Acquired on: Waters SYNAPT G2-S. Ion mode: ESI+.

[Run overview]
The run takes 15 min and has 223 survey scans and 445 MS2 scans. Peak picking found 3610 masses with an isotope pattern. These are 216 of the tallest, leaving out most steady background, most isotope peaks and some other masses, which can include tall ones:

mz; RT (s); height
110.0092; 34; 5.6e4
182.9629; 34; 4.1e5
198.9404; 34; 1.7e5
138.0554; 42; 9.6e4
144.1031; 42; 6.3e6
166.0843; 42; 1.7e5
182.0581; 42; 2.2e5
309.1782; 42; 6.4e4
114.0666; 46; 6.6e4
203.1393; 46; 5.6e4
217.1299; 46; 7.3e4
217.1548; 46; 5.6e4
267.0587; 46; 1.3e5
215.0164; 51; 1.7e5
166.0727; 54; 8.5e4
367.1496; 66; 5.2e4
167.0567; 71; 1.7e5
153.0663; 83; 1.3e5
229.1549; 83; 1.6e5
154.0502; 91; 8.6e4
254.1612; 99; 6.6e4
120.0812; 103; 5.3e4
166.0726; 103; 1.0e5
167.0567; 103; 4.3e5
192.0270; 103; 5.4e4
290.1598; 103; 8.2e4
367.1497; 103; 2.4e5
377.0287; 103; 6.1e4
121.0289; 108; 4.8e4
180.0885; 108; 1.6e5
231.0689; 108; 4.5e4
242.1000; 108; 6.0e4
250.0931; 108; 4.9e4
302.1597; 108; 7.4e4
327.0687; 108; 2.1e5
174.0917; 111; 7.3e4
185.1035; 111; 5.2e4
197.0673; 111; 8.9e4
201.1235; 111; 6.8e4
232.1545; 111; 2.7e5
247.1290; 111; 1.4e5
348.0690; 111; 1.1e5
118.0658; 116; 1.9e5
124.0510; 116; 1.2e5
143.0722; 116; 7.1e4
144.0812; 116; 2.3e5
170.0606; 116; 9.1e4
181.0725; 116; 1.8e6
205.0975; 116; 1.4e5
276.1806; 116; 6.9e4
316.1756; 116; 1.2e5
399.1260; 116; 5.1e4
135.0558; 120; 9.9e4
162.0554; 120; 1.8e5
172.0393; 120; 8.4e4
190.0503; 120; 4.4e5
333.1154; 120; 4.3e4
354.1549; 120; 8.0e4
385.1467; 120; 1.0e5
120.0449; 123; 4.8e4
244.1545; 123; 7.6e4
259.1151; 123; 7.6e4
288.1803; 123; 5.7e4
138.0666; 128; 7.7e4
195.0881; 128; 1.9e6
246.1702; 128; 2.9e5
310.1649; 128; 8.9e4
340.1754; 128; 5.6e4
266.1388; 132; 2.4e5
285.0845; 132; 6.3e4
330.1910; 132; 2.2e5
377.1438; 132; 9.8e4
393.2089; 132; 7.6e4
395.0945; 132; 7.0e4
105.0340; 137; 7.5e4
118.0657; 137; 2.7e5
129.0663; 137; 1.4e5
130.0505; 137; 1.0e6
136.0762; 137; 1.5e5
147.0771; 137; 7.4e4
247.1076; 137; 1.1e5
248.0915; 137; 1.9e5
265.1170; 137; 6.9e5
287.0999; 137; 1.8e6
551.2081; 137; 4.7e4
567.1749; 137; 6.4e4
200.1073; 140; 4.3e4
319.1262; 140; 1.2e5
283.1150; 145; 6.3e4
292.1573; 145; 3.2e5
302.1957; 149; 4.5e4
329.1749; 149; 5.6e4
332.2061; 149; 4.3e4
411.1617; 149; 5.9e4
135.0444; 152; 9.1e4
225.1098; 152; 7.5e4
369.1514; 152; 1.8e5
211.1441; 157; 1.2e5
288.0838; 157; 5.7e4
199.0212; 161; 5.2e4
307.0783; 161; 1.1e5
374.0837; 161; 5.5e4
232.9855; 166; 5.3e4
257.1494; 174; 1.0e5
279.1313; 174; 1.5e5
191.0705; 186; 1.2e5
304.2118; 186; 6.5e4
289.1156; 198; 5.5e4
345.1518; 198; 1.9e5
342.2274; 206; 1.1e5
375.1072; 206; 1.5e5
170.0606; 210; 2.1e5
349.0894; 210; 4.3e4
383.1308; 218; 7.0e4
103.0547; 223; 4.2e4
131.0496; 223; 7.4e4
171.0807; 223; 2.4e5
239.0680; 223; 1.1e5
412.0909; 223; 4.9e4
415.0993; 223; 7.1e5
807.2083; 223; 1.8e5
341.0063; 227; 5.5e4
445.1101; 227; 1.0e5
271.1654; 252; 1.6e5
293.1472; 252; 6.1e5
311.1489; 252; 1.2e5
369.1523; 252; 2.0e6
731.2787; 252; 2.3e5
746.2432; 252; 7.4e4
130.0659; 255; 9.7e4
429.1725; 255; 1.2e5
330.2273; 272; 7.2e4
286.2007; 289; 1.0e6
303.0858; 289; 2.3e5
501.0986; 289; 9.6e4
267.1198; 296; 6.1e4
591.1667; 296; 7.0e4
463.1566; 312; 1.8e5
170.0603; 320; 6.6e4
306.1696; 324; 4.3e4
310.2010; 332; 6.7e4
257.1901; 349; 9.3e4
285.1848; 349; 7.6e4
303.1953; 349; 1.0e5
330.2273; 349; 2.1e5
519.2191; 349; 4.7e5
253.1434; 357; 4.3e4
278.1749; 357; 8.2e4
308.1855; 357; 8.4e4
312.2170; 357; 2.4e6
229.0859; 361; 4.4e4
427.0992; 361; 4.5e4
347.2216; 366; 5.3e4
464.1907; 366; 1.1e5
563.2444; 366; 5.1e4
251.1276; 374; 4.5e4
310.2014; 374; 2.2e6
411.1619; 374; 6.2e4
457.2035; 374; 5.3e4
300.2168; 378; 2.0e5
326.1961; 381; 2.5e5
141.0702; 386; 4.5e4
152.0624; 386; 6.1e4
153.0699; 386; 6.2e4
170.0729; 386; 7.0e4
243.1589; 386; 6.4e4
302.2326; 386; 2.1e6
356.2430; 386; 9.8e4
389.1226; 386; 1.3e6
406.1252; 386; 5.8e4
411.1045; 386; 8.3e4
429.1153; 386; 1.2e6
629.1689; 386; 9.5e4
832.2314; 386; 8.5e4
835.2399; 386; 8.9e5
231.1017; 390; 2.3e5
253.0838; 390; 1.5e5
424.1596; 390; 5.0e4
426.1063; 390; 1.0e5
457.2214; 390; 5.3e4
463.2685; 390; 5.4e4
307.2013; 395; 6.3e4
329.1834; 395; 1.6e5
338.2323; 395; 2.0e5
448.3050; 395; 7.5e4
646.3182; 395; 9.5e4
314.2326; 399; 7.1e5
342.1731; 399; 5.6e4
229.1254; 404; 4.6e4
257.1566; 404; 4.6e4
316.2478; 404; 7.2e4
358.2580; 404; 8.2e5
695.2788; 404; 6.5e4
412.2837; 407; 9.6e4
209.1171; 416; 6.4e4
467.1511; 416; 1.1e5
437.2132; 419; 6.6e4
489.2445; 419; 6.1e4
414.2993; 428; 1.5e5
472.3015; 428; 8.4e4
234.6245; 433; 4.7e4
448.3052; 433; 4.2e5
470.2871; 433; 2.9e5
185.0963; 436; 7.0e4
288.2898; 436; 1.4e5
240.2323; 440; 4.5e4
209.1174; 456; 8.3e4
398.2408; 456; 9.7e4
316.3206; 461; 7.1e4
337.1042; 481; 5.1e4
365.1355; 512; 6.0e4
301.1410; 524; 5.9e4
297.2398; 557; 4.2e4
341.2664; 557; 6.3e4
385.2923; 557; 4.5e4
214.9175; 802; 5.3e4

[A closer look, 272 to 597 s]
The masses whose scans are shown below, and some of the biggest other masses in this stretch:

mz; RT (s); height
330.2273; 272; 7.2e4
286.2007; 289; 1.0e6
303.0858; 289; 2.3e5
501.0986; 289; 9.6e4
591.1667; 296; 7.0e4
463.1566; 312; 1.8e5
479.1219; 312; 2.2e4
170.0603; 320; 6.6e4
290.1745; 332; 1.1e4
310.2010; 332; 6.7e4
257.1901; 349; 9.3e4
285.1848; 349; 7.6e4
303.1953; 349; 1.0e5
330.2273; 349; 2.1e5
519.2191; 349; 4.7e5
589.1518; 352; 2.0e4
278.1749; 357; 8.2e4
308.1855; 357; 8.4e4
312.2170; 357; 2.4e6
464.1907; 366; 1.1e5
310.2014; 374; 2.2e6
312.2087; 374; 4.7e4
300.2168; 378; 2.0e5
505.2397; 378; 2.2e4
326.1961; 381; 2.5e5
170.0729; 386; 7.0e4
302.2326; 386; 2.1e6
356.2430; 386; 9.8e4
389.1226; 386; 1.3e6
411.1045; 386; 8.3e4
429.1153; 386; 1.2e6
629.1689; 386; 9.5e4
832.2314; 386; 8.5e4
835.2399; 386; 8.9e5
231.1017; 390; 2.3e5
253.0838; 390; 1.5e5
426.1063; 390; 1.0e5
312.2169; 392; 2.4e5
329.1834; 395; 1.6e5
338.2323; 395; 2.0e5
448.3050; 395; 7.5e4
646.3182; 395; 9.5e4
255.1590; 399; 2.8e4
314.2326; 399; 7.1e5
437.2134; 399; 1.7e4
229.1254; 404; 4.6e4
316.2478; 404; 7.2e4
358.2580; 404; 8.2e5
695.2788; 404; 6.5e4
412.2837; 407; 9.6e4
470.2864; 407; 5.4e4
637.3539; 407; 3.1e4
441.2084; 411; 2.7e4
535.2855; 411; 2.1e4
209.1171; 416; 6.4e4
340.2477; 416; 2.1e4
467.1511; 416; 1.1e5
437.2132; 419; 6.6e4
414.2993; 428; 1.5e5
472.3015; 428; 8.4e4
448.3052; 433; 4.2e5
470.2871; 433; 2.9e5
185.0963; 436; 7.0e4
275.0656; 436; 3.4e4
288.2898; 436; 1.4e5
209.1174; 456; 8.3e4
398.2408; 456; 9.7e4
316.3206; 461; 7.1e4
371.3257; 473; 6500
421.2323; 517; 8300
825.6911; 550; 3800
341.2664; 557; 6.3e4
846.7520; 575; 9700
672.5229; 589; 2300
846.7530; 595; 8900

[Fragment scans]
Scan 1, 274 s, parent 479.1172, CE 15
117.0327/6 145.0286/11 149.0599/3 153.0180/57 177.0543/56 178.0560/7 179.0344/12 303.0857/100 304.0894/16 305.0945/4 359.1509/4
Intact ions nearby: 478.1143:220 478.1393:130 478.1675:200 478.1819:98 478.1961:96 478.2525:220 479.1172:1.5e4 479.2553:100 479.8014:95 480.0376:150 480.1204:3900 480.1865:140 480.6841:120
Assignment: The ion is C22H23O12+. Class: Flavonoids.
Peaks:
- 303.0857 = C16H15O6+
- 179.0344 = C9H7O4+
- 177.0543 = C10H9O3+
- 153.0180 = C7H5O4+
- 145.0286 = C9H5O2+
- 117.0327 = C8H5O+

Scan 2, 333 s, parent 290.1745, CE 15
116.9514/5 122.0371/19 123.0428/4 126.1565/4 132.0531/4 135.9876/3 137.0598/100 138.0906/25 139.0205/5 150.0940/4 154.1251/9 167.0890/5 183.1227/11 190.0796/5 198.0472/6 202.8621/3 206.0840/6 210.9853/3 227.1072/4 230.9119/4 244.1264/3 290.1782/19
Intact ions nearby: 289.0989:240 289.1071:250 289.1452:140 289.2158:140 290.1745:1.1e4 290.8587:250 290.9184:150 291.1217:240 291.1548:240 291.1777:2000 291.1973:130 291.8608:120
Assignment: The ion is C17H24NO3+.
Peaks:
- 290.1782 = C17H24NO3+ precursor
- 138.0906 = C8H12NO+
- 137.0598 = C8H9O2+

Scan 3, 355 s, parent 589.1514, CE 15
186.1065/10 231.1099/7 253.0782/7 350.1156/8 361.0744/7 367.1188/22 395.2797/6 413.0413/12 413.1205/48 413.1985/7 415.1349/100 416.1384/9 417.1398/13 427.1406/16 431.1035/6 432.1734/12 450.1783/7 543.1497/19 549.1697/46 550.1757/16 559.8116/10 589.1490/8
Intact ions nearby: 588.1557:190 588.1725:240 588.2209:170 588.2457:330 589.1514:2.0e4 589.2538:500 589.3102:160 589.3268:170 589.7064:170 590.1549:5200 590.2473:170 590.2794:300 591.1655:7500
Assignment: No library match. No formula scored well. Mass differences fit CH2O2 to 543.1497, C6H8O6 to 413.1205.

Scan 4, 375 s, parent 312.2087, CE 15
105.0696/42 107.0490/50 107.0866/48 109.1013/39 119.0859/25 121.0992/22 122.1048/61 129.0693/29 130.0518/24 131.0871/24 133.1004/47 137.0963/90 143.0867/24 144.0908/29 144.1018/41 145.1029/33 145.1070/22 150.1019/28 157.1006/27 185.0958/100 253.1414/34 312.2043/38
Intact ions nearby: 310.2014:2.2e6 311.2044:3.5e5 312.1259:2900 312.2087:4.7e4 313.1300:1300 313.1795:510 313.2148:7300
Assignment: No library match. No formula scored well. Low-mass fragments fit 143.0867 C11H11+, 119.0859 C9H11+, 109.1013 C8H13+, 107.0866 C8H11+.

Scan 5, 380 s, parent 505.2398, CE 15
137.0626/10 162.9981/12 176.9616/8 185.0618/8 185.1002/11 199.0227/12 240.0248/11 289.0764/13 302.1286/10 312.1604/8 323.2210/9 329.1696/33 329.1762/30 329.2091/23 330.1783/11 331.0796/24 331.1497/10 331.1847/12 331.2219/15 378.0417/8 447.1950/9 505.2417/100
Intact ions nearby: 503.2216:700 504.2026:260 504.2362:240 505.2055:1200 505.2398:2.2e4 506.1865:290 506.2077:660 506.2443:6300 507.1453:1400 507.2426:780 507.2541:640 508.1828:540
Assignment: The ion is C25H38NaO9+. This scan alone may not settle the call.

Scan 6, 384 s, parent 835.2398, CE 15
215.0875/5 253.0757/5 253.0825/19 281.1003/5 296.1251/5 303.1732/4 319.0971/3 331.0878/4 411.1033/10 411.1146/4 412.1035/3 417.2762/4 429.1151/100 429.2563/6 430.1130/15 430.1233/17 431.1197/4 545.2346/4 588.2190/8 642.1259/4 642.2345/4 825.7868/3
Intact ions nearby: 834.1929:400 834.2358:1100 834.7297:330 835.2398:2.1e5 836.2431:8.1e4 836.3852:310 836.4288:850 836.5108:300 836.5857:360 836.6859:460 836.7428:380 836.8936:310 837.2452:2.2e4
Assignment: Ion C40H44NaO18+, likely [2M+Na]+ of C20H22O9; structure open. This ion alone may not settle the call.
Peaks:
- 331.0878 = C10H19O12+
- 253.0825 = C14H14NaO3+

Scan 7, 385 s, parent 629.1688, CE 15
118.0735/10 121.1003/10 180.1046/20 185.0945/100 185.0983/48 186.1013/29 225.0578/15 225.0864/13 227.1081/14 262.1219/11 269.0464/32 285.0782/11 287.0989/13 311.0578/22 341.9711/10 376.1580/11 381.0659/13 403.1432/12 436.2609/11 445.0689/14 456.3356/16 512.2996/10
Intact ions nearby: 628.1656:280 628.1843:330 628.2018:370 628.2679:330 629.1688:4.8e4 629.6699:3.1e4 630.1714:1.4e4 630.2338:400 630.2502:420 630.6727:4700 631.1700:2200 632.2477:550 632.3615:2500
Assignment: Reads as multiply charged ion. This ion alone may not settle the call.

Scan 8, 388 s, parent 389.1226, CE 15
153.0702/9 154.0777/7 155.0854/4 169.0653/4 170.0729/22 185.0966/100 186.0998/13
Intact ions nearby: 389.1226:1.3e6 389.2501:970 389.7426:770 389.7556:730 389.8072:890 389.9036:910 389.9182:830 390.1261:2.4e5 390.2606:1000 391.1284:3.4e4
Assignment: Comes out with scan 6, and together they fit one molecule, C20H22O9, as [2M+Na]+ there and [M+H-H2O]+ here. The ion is then C20H21O8+.
Peaks:
- 185.0966 = C13H13O+
- 169.0653 = C12H9O+
- 155.0854 = C12H11+
- 153.0702 = C12H9+

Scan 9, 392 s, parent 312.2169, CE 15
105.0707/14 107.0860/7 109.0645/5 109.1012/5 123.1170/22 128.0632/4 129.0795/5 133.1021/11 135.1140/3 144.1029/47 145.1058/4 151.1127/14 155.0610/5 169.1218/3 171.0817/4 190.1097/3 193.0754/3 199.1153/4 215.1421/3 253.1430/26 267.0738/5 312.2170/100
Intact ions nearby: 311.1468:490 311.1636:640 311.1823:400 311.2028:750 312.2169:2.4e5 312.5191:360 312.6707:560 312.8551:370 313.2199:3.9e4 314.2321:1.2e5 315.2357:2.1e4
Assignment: Tentative composition C17H30NO4+. Class: Fatty Acyls.
Peaks:
- 312.2170 = C17H30NO4+ precursor
- 253.1430 = C14H21O4+ loss of C3H9N
- 215.1421 = C15H19O+
- 171.0817 = C12H11O+
- 169.1218 = C10H17O2+
- 151.1127 = C10H15O+
- 144.1029 = C7H14NO2+
- 133.1021 = C10H13+
- 123.1170 = C9H15+
- 109.1012 = C8H13+
- 109.0645 = C7H9O+
- 107.0860 = C8H11+
- 105.0707 = C8H9+

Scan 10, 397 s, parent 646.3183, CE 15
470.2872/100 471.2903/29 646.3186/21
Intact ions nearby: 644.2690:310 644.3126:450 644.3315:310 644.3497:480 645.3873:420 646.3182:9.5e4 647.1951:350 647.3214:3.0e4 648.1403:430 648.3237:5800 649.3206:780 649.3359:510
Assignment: Tentative composition C32H49NNaO11+. This ion alone may not settle the call.
Peaks:
- 646.3186 = C32H49NNaO11+ precursor
- 470.2872 = C26H41NNaO5+

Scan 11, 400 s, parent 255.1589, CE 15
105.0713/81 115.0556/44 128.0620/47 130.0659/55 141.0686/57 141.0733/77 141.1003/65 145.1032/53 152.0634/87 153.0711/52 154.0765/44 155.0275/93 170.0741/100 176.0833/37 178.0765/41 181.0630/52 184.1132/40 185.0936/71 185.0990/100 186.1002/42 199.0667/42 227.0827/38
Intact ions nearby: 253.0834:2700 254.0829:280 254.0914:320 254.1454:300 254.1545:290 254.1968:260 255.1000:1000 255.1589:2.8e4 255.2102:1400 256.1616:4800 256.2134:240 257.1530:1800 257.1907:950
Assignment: Tentative composition C14H23O4+. This scan alone may not settle the call. Much of the strong signal is not assigned to this ion.

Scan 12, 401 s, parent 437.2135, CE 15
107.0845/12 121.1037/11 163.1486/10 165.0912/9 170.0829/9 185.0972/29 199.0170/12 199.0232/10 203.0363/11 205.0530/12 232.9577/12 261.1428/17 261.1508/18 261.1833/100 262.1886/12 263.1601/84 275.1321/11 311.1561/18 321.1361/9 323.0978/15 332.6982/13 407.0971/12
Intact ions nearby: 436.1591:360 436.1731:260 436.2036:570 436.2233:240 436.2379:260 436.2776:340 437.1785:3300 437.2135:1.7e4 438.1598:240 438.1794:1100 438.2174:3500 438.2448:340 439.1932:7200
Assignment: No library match. Tentative formulas, best first: C18H33N2O10+ 0.18. Mass differences fit C6H8O6 to 261.1833. Low-mass fragments fit 163.1486 C12H19+.

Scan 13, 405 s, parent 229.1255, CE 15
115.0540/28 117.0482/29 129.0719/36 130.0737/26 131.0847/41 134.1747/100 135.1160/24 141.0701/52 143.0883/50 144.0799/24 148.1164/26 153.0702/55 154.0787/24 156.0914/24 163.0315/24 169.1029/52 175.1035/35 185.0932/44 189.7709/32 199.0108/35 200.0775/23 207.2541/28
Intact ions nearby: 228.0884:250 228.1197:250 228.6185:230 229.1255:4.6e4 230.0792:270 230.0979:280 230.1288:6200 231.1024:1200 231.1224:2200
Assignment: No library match. No formula scored well.

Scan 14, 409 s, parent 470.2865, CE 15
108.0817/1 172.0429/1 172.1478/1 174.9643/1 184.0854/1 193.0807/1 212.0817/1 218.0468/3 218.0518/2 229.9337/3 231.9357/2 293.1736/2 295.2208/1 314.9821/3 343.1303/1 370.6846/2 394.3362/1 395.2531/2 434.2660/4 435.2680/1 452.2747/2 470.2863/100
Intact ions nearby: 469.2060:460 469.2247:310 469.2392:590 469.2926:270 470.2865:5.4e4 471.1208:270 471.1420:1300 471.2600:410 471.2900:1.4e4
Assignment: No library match. No formula scored well. Mass differences fit H2O to 452.2747, 2 H2O to 434.2660, C2H5NO2 to 395.2531. Low-mass fragments fit 108.0817 C7H10N+.

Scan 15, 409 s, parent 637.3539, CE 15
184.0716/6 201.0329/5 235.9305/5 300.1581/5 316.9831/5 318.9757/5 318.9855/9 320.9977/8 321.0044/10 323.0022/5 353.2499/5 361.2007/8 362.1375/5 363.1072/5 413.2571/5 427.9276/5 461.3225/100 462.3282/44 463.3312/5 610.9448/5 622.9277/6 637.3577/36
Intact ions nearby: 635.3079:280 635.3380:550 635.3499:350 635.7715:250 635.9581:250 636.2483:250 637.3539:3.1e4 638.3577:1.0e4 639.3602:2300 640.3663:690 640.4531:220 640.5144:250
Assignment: Tentative composition C32H54NaO11+.
Peaks:
- 637.3577 = C32H54NaO11+ precursor
- 461.3225 = C26H46NaO5+
- 413.2571 = C22H37O7+
- 363.1072 = C16H20NaO8+

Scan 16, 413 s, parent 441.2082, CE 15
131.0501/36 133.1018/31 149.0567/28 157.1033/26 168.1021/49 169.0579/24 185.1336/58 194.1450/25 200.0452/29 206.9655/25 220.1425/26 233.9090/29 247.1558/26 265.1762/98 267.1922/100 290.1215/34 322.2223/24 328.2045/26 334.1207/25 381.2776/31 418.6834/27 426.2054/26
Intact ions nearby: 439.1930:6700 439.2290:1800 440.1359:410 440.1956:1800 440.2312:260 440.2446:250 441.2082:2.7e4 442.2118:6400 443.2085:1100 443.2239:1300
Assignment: Ion C20H34NaO9+, likely [M+Na]+ of C20H34O9; structure open. This scan alone may not settle the call.
Peaks:
- 267.1922 = C14H28NaO3+
- 265.1762 = C14H26NaO3+
- 247.1558 = C12H23O5+
- 185.1336 = C14H17+
- 149.0567 = C7H10NaO2+
- 133.1018 = C10H13+
- 131.0501 = C9H7O+

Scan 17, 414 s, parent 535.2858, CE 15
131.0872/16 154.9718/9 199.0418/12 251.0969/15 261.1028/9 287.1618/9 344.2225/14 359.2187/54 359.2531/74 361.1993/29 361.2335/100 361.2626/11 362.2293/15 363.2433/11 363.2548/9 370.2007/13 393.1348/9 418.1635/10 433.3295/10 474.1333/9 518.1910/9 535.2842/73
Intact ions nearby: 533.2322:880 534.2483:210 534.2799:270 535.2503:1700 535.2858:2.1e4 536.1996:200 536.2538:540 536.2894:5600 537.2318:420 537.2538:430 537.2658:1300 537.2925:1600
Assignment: Ion C27H44NaO9+, likely [M+Na]+ of C27H44O9; structure open. Class: Steroids and steroid derivatives. This scan alone may not settle the call.
Peaks:
- 535.2842 = C27H44NaO9+ precursor
- 363.2548 = C22H35O4+
- 361.2335 = C20H34NaO4+
- 359.2531 = C21H36NaO3+
- 359.2187 = C20H32NaO4+
- 287.1618 = C16H24NaO3+
Ranked candidates for C27H44O9 [M+Na]+:
- Pregnanetriol 3a-O-b-glucuronide, CC(O)C1(O)CCC2C3CCC4CC(OC5OC(C(=O)O)C(O)C(O)C5O)CCC4(C)C3CCC21C (0.08)
- CC(O)C1CCC2C3CC(O)C4CC(OC5OC(C(=O)O)C(O)C(O)C5O)CCC4(C)C3CCC12C (0.04)
- not listed (0.88)

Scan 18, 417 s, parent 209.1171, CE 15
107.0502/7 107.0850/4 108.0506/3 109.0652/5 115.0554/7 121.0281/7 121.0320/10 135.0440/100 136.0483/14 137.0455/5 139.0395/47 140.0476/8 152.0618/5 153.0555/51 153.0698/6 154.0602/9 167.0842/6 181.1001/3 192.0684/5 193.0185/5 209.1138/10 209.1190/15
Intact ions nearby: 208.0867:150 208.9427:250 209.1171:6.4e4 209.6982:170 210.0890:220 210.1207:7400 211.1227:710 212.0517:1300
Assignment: Ion C12H17O3+, likely [M+H]+ of C12H16O3; structure open.
Peaks:
- 209.1190 = C12H17O3+ precursor
- 153.0555 = C8H9O3+ loss of C4H8
- 139.0395 = C7H7O3+ loss of C5H10
- 135.0440 = C8H7O2+ loss of C4H10O
- 121.0281 = C7H5O2+ loss of C5H12O
- 115.0554 = C9H7+
- 109.0652 = C7H9O+
- 107.0850 = C8H11+
- 107.0502 = C7H7O+

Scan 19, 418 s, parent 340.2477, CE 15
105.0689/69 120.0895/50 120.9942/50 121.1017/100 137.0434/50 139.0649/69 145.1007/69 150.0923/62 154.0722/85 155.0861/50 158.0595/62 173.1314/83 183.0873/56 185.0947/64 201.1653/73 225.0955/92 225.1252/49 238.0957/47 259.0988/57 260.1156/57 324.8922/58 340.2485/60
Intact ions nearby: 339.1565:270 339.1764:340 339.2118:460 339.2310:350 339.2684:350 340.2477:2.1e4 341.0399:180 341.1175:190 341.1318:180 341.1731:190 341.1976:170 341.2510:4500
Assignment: Tentative composition C19H34NO4+. Much of the strong signal is not assigned to this ion.

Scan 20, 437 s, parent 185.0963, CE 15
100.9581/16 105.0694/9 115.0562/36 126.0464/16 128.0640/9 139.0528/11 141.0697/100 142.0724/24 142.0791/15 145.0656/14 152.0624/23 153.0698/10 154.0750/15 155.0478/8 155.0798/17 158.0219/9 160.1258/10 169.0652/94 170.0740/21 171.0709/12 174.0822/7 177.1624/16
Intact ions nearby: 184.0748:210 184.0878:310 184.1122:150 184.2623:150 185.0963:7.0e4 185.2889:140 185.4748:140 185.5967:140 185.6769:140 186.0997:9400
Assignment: The ion is C13H13O+.
Peaks:
- 169.0652 = C12H9O+ loss of CH4
- 153.0698 = C12H9+ loss of CH4O
- 145.0656 = C10H9O+ loss of C3H4
- 141.0697 = C11H9+ loss of C2H4O
- 105.0694 = C8H9+ loss of C5H4O

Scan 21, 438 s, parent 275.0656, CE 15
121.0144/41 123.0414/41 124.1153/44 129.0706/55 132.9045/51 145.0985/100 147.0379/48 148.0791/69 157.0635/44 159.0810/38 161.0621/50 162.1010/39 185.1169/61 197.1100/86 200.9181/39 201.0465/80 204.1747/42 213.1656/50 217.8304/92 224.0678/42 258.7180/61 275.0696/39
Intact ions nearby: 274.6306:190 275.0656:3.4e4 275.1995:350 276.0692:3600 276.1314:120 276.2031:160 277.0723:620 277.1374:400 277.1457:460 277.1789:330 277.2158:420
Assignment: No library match. No formula scored well.

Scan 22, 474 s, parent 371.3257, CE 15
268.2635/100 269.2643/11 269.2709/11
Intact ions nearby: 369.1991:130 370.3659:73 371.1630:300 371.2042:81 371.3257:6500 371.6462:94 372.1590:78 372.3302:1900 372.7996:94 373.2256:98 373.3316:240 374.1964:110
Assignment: The ion is C21H43N2O3+.
Peaks:
- 268.2635 = C17H34NO+

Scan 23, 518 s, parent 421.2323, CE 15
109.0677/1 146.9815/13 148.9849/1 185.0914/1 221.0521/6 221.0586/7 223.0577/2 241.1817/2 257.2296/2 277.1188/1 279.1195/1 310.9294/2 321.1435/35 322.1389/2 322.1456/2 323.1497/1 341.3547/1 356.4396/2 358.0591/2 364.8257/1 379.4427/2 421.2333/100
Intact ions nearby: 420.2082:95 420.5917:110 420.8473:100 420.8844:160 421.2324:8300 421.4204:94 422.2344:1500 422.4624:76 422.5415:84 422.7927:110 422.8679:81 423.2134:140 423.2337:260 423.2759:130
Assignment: Tentative: Tri(butoxyethyl)phosphate (C18H39O7P, [M+Na]+), CCCCOCCOP(=O)(OCCOCCCC)OCCOCCCC, or a close isomer.
Peaks:
- 421.2333 = C18H39NaO7P+ precursor
- 321.1435 = C12H27NaO6P+
- 146.9815 = C2H5NaO4P+

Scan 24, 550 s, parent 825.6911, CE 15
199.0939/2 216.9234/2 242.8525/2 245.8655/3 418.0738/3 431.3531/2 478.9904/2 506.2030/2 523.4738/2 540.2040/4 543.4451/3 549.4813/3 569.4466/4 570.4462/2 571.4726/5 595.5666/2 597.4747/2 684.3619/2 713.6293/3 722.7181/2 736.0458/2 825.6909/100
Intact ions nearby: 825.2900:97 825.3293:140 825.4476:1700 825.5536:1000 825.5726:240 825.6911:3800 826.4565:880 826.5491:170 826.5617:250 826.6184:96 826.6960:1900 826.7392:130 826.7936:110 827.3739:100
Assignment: Tentative composition C51H94NaO6+. The call may need more than this one scan. The spectrum may be mixed.

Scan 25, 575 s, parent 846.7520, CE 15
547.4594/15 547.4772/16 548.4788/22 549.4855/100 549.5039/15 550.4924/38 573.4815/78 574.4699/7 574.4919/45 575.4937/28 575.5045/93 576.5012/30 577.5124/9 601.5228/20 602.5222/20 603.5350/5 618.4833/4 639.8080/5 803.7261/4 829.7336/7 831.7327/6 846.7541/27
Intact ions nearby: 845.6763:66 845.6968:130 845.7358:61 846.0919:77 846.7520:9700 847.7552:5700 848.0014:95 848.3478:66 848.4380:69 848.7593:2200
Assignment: The ion is C53H100NO6+. Class: Glycerolipids.
Peaks:
- 846.7541 = C53H100NO6+ precursor
- 829.7336 = C53H97O6+ loss of NH3
- 603.5350 = C39H71O4+
- 601.5228 = C39H69O4+
- 576.5012 = C36H66NO4+
- 575.5045 = C37H67O4+
- 549.4855 = C35H65O4+
- 547.4772 = C35H63O4+

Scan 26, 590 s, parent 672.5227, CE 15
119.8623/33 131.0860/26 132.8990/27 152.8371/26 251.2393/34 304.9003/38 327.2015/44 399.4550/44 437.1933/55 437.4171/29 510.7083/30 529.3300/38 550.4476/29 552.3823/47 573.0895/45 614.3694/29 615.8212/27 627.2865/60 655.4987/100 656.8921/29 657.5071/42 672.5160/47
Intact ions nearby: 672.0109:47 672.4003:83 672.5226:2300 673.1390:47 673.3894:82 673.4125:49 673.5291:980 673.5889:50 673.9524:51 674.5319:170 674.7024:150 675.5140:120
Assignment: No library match. No formula scored well. Mass differences fit NH3 to 655.4987. Low-mass fragments fit 131.0860 C10H11+.

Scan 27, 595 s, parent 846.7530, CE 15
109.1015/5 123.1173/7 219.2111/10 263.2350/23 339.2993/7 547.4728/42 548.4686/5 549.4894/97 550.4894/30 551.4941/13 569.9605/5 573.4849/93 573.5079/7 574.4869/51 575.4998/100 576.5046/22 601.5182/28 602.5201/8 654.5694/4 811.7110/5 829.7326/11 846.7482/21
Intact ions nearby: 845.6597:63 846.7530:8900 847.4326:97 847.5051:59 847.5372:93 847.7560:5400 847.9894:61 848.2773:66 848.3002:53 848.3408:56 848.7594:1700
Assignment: The ion is C53H100NO6+.
Peaks:
- 846.7482 = C53H100NO6+ precursor
- 829.7326 = C53H97O6+ loss of NH3
- 811.7110 = C53H95O5+ loss of H2O + NH3
- 654.5694 = C39H76NO6+
- 601.5182 = C39H69O4+
- 575.4998 = C37H67O4+
- 574.4869 = C36H64NO4+
- 573.5079 = C34H69O6+
- 573.4849 = C37H65O4+
- 549.4894 = C35H65O4+
- 548.4686 = C34H62NO4+
- 547.4728 = C35H63O4+
- 263.2350 = C18H31O+
- 219.2111 = C16H27+
- 123.1173 = C9H15+
- 109.1015 = C8H13+

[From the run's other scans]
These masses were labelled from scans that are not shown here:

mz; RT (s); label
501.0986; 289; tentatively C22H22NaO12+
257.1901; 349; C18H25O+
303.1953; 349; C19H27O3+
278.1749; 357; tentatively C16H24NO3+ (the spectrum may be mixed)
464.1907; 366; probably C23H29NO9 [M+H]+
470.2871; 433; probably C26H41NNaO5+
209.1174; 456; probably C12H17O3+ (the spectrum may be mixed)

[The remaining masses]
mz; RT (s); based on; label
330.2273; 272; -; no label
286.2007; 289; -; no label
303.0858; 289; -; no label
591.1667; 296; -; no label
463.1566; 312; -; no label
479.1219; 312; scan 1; C22H23O12+
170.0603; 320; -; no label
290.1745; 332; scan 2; C17H24NO3+
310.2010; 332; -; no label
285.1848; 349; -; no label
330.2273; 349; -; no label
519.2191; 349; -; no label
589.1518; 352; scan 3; no label
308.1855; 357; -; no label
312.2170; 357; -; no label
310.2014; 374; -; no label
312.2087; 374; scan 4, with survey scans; probably an isotope peak of 310.2014
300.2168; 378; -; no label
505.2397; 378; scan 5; probably C25H38NaO9+
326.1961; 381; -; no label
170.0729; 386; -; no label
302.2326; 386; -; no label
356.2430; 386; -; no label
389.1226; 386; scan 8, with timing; probably [M+H-H2O]+ of the molecule that gives 835.2399 (C20H22O9)
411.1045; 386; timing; probably an in-source fragment of the molecule that gives 835.2399 (C20H22O9)
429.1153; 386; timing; probably [M+Na]+ of the molecule that gives 835.2399 (C20H22O9)
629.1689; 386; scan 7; probably a multiply charged ion
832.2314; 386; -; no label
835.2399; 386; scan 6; probably C20H22O9 [2M+Na]+
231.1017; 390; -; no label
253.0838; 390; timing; probably an in-source fragment of the molecule that gives 835.2399 (C20H22O9)
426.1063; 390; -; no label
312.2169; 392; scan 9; tentatively C17H30NO4+
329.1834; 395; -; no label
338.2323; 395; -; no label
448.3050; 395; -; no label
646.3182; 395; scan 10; tentatively C32H49NNaO11+
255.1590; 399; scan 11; tentatively C14H23O4+ (the spectrum may be mixed)
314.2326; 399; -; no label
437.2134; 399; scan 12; no label
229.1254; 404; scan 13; no label
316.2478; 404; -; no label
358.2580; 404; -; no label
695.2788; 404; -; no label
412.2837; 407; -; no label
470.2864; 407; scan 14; no label
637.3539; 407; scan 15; tentatively C32H54NaO11+
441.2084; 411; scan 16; probably C20H34O9 [M+Na]+
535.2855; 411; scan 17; probably C27H44O9 [M+Na]+
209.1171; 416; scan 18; probably C12H16O3 [M+H]+
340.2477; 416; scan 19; tentatively C19H34NO4+ (the spectrum may be mixed)
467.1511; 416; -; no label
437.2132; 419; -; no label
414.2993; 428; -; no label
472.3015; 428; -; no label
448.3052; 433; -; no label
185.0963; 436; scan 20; C13H13O+
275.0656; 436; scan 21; no label
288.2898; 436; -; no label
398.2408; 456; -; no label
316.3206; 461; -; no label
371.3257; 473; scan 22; C21H43N2O3+
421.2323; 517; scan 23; tentatively Tri(butoxyethyl)phosphate or an isomer, C18H39O7P [M+Na]+, usually a lab contaminant
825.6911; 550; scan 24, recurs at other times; tentatively C51H94NaO6+ (the spectrum may be mixed) (perhaps background, or a peak's tail)
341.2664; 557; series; probably an ethoxylated polymer, in a series with steps of C2H4O
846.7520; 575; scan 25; C53H100NO6+
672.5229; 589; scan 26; no label
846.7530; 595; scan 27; C53H100NO6+

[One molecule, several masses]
- At 386 s, 5 masses probably come from one molecule, C20H22O9: 835.2399 [2M+Na]+, 429.1153 [M+Na]+, 389.1226 [M+H-H2O]+, 253.0838 fragment and 411.1045 fragment.